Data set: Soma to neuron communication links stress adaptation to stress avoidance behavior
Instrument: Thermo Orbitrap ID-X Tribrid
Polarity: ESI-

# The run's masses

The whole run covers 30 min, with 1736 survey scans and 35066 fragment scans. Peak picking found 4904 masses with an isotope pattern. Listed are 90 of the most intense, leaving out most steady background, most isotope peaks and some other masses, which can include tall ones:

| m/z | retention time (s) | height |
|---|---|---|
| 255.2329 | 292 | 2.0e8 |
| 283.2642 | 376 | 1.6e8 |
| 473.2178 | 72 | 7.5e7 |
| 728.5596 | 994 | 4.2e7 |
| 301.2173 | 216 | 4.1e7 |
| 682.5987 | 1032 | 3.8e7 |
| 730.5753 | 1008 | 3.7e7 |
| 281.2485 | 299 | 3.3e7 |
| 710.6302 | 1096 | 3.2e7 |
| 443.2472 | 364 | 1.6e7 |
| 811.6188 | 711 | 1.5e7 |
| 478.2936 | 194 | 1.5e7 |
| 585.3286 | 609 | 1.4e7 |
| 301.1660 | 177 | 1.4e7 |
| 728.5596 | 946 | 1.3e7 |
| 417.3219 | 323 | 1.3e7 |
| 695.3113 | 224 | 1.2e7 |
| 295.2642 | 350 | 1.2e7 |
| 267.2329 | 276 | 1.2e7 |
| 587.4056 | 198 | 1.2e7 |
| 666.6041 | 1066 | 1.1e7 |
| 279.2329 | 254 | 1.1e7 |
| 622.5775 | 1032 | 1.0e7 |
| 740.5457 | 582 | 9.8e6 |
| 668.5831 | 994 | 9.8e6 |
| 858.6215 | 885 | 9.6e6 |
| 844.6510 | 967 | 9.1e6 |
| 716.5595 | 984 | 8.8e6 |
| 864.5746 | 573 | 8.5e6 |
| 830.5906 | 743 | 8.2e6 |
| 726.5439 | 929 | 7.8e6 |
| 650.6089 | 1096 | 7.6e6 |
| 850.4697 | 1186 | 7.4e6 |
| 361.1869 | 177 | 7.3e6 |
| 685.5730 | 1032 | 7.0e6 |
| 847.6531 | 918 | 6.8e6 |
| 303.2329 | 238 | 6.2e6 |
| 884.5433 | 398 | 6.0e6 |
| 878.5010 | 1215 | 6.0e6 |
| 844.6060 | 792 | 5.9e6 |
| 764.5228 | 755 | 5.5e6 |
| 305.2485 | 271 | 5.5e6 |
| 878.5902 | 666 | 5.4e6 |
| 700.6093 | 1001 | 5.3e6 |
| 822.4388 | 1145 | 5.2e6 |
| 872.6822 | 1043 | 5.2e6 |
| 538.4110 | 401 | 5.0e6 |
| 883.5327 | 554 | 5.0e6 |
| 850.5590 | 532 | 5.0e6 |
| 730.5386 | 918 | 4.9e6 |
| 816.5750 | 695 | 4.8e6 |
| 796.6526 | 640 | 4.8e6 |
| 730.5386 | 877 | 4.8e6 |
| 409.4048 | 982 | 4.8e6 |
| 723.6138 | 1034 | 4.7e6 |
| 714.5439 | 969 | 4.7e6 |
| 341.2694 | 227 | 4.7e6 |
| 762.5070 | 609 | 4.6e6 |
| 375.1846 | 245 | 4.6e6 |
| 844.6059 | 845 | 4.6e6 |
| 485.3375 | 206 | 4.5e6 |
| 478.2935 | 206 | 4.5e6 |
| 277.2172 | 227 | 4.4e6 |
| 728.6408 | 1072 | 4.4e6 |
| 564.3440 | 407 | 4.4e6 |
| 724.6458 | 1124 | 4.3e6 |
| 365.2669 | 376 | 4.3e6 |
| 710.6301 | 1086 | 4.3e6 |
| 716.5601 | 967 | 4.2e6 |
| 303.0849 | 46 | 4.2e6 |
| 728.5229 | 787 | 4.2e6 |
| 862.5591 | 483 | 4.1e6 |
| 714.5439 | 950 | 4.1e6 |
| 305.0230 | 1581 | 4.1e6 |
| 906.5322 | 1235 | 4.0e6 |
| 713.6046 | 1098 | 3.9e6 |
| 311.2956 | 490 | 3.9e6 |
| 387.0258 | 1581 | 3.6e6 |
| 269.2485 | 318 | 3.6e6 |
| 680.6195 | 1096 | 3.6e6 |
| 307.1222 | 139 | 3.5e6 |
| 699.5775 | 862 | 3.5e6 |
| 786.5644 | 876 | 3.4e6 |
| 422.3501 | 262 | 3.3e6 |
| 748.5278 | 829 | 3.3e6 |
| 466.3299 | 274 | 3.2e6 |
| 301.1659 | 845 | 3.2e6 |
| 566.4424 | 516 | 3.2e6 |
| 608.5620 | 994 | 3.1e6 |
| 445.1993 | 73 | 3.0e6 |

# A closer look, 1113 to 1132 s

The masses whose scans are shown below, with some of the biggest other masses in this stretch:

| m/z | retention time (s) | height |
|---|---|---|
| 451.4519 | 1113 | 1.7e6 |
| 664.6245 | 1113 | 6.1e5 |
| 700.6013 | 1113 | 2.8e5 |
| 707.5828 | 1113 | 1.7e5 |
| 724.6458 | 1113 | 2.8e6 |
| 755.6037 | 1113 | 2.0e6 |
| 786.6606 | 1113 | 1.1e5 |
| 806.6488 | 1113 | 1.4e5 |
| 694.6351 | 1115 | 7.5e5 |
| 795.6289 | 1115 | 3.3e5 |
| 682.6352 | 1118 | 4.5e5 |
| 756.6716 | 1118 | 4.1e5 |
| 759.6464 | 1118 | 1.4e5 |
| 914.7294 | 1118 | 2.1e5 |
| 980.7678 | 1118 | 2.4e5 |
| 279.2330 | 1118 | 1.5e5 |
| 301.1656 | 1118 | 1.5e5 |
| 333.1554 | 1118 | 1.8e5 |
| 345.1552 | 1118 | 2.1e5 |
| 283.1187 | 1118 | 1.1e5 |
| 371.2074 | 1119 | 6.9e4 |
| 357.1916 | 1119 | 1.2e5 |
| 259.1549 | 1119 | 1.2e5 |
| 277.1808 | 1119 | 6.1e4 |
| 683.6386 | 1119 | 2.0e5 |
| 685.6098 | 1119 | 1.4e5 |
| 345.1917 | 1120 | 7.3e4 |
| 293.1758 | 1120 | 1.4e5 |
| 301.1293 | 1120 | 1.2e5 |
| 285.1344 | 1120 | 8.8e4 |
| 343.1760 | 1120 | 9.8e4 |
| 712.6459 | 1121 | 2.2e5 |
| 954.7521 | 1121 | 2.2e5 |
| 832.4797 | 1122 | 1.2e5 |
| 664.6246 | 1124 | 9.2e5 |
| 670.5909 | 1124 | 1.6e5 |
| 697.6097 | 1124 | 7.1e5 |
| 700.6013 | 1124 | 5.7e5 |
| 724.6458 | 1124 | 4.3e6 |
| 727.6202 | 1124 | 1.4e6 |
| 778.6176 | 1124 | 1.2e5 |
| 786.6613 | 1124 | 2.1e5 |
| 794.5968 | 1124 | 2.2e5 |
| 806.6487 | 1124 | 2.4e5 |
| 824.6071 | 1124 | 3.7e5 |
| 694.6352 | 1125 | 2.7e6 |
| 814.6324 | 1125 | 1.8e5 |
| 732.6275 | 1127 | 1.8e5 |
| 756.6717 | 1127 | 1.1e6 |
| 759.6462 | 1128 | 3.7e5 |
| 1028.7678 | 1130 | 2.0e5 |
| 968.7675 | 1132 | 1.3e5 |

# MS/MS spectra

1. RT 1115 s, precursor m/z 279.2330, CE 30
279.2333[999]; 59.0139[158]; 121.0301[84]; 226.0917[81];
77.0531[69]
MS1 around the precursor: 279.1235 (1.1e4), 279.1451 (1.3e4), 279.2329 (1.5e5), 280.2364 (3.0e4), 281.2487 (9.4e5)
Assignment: Tentative composition C18H31O2-. Another ion of the same compound would help confirm this.

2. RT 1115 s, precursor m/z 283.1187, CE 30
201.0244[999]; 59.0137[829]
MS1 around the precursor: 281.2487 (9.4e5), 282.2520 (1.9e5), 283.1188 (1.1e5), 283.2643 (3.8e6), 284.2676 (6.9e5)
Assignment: Tentative composition C14H19O6-. Another ion of the same compound would help confirm this. The spectrum may be mixed.

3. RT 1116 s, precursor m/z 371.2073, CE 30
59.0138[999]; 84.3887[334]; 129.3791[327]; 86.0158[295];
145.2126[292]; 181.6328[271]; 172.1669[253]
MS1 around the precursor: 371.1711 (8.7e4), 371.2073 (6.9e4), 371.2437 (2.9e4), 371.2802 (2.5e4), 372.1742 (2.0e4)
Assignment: Tentative composition C19H31O7-. Some main peaks are unassigned, so the spectrum may be mixed. The spectrum may be mixed.

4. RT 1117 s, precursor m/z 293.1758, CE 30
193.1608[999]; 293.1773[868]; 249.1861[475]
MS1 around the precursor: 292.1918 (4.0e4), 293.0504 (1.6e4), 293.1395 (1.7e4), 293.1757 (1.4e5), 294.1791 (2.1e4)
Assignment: Mass differences fit CO2 to 249.1861. C17H25O4-; most likely C17H26O4 as [M-H]-. No structure assigned. This scan alone may not settle the call. (p = 0.78)

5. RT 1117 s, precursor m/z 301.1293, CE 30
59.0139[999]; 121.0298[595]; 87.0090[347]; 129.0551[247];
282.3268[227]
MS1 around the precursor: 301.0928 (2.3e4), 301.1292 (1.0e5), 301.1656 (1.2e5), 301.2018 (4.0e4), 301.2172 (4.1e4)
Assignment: Assigned ions: 129.0551 C6H9O3-, 121.0298 C7H5O2-, 87.0090 C3H3O3-, 59.0139 C2H3O2-. Tentative composition C14H21O7-. (p = 0.68) The spectrum may be mixed.

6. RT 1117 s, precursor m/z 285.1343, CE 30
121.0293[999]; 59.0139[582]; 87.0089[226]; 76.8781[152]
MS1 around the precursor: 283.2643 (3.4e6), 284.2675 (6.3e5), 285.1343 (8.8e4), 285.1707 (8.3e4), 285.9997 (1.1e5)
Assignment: Composition C14H21O6-; not identified further. (p = 0.91)

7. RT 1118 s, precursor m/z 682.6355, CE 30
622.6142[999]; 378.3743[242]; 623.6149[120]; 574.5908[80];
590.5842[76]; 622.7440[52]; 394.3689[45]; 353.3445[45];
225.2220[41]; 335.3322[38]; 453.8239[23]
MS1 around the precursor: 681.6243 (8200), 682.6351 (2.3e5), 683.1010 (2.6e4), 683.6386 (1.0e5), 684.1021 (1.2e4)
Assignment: Peaks explained: 622.6142 C40H80NO3-, 378.3743 C25H48NO-. Lipid Cer 40:0;O2 (C40H81NO3, [M+CH3COO]-); chains and positions are not fixed. (p = 0.96)

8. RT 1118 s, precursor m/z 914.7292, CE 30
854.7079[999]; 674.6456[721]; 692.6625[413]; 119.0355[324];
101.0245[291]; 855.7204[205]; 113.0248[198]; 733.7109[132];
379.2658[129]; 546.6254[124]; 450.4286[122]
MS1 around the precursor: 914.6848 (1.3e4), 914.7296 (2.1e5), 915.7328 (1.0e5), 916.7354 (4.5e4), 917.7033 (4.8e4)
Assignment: Assigned ions: 854.7079 C50H96NO9-, 674.6456 C44H84NO3-. C52H100NO11-; most likely C50H97NO9 as [M+CH3COO]-. No structure assigned. (p = 0.97)

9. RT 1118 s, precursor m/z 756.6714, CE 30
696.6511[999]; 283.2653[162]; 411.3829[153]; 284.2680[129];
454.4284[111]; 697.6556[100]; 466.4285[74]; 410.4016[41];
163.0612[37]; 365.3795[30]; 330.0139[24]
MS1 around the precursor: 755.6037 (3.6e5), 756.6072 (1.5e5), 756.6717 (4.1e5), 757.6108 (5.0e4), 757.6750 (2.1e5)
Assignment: C45H90NO7-; most likely C43H87NO5 as [M+CH3COO]-. No structure assigned. (p = 0.97)

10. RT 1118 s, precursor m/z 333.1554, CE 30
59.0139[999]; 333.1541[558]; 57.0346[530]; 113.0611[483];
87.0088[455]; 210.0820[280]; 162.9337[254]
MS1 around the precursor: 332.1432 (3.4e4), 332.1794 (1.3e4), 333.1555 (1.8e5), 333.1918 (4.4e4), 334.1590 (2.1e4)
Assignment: Composition C15H25O8-; not identified further. This scan alone may not settle the call. (p = 0.91)

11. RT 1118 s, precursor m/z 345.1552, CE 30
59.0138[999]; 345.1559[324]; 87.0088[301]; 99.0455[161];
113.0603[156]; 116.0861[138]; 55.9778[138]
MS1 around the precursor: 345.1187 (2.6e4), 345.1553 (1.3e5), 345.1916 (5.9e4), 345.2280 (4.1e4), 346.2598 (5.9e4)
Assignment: Peaks explained: 87.0088 C3H3O3-, 59.0138 C2H3O2-. Composition C16H25O8-; not identified further. (p = 0.97)

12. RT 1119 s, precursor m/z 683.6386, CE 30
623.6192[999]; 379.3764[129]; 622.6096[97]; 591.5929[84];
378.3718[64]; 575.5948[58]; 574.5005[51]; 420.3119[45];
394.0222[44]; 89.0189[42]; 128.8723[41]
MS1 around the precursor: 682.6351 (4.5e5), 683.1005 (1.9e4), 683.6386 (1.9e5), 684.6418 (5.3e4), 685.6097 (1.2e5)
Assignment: Mass differences fit C2H4O2 to 623.6192. Composition C42H84NO5-; not identified further. What was isolated is the M+1 isotope of that ion.

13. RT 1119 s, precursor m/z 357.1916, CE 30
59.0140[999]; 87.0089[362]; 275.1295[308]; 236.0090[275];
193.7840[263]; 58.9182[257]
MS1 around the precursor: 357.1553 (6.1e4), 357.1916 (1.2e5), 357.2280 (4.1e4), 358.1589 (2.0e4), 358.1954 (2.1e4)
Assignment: Assigned ions: 87.0089 C3H3O3-, 59.0140 C2H3O2-. Tentative composition C18H29O7-. (p = 0.82) The spectrum may be mixed.

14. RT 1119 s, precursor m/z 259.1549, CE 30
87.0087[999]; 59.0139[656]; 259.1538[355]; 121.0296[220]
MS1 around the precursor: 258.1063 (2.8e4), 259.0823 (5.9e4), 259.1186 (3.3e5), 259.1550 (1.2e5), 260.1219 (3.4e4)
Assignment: Composition C13H23O5-; not identified further. (p = 1.00)

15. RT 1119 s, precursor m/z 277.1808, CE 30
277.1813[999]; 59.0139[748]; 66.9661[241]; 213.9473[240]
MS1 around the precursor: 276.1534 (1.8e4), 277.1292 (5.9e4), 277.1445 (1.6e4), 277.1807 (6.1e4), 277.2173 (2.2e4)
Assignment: Composition C17H25O3-; not identified further. (p = 0.95)

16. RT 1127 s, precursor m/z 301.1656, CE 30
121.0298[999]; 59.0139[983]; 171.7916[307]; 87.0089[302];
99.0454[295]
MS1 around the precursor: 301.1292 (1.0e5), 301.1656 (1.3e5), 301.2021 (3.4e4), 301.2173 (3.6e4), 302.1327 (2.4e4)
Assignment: Assigned product ions: 121.0298 C7H5O2-, 87.0089 C3H3O3-, 59.0139 C2H3O2-. Composition C15H25O6-; not identified further. (p = 0.94)

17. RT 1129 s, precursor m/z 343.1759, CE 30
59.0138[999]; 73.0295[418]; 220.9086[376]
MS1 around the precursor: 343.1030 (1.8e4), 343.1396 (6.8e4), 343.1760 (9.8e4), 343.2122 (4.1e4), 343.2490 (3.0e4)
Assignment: Assigned product ions: 73.0295 C3H5O2-, 59.0138 C2H3O2-. Composition C17H27O7-; not identified further. (p = 0.96)

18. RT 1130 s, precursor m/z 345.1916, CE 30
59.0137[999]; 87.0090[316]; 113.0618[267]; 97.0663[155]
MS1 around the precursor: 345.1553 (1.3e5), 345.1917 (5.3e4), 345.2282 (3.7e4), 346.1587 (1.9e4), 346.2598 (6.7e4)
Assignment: Assigned product ions: 87.0090 C3H3O3-, 59.0137 C2H3O2-. Composition C17H29O7-; not identified further. (p = 0.97)

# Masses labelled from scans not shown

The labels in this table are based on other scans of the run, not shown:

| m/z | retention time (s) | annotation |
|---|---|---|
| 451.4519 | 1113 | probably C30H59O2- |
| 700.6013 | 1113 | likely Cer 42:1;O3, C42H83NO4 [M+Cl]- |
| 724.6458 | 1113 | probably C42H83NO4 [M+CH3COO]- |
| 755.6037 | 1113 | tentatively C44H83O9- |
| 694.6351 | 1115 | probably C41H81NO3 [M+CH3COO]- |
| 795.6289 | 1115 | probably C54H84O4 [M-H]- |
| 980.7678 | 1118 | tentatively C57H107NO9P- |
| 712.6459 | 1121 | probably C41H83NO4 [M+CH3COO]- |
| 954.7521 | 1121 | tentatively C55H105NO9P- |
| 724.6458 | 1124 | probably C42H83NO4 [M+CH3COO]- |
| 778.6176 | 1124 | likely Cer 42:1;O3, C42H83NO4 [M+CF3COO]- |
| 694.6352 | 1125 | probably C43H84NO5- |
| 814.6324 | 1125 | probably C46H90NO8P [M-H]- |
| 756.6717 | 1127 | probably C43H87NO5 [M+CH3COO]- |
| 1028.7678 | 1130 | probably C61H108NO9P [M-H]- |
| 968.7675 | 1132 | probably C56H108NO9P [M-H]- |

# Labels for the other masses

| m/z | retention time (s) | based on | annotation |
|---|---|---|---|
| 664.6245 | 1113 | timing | probably [M-H]- of the molecule that gives 700.6013 (likely Cer 42:1;O3) |
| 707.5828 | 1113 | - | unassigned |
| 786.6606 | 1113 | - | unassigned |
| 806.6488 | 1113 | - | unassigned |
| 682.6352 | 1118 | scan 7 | Cer 40:0;O2, C40H81NO3 [M+CH3COO]- |
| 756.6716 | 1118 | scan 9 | probably C43H87NO5 [M+CH3COO]- |
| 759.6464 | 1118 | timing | probably [M+NO3]- of the molecule that gives 756.6716 (C43H87NO5) |
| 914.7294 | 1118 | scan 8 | probably C50H97NO9 [M+CH3COO]- |
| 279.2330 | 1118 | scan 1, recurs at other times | tentatively C18H31O2- (perhaps background, or a peak's tail) |
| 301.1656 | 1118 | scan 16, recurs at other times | C15H25O6- (perhaps background, or a peak's tail) |
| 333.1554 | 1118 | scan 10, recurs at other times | probably C15H25O8- (perhaps background, or a peak's tail) |
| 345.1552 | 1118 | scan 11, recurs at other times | C16H25O8- (perhaps background, or a peak's tail) |
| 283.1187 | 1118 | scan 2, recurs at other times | tentatively C14H19O6- (the spectrum may be mixed) (perhaps background, or a peak's tail) |
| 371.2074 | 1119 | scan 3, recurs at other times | tentatively C19H31O7- (the spectrum may be mixed) (perhaps background, or a peak's tail) |
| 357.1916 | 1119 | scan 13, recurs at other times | tentatively C18H29O7- (the spectrum may be mixed) (perhaps background, or a peak's tail) |
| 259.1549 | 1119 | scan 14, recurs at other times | C13H23O5- (perhaps background, or a peak's tail) |
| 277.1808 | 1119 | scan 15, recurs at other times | C17H25O3- (perhaps background, or a peak's tail) |
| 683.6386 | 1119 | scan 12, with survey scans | probably an isotope peak of 682.6352 |
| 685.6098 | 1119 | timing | probably [M+NO3]- of the molecule that gives 682.6352 (Cer 40:0;O2) |
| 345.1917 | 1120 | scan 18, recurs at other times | C17H29O7- (perhaps background, or a peak's tail) |
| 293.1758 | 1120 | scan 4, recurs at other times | probably C17H26O4 [M-H]- (perhaps background, or a peak's tail) |
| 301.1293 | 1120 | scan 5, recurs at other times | tentatively C14H21O7- (the spectrum may be mixed) (perhaps background, or a peak's tail) |
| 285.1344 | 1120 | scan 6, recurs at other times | C14H21O6- (perhaps background, or a peak's tail) |
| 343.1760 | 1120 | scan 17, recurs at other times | C17H27O7- (perhaps background, or a peak's tail) |
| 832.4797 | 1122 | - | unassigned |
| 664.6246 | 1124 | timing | probably [M-H]- of the molecule that gives 778.6176 (likely Cer 42:1;O3) |
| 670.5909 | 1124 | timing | probably [M+Cl]- of the molecule that gives 694.6352 (C41H81NO3) |
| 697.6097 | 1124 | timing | probably [M+NO3]- of the molecule that gives 694.6352 (C41H81NO3) |
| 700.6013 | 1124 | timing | probably [M+Cl]- of the molecule that gives 778.6176 (likely Cer 42:1;O3) |
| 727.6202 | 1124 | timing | probably [M+NO3]- of the molecule that gives 778.6176 (likely Cer 42:1;O3) |
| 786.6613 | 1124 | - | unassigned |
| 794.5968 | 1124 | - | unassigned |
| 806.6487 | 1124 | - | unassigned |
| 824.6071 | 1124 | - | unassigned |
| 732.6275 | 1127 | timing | probably [M+Cl]- of the molecule that gives 756.6717 (C43H87NO5) |
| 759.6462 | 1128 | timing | probably [M+NO3]- of the molecule that gives 756.6717 (C43H87NO5) |

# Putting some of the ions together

- At 1113 s, 2 masses probably come from one molecule, likely Cer 42:1;O3 (C42H83NO4): 700.6013 [M+Cl]- and 664.6245 [M-H]-.
- At 1118 s, 2 masses probably come from one molecule, Cer 40:0;O2 (C40H81NO3): 682.6352 [M+CH3COO]- and 685.6098 [M+NO3]-.
- At 1118 s, 2 masses probably come from one molecule, C43H87NO5: 756.6716 [M+CH3COO]- and 759.6464 [M+NO3]-.
- At 1124 s, 4 masses probably come from one molecule, likely Cer 42:1;O3 (C42H83NO4): 778.6176 [M+CF3COO]-, 664.6246 [M-H]-, 700.6013 [M+Cl]- and 727.6202 [M+NO3]-.
- At 1125 s, 3 masses probably come from one molecule, C41H81NO3: 694.6352 [M+CH3COO]-, 670.5909 [M+Cl]- and 697.6097 [M+NO3]-.
- At 1127 s, 3 masses probably come from one molecule, C43H87NO5: 756.6717 [M+CH3COO]-, 732.6275 [M+Cl]- and 759.6462 [M+NO3]-.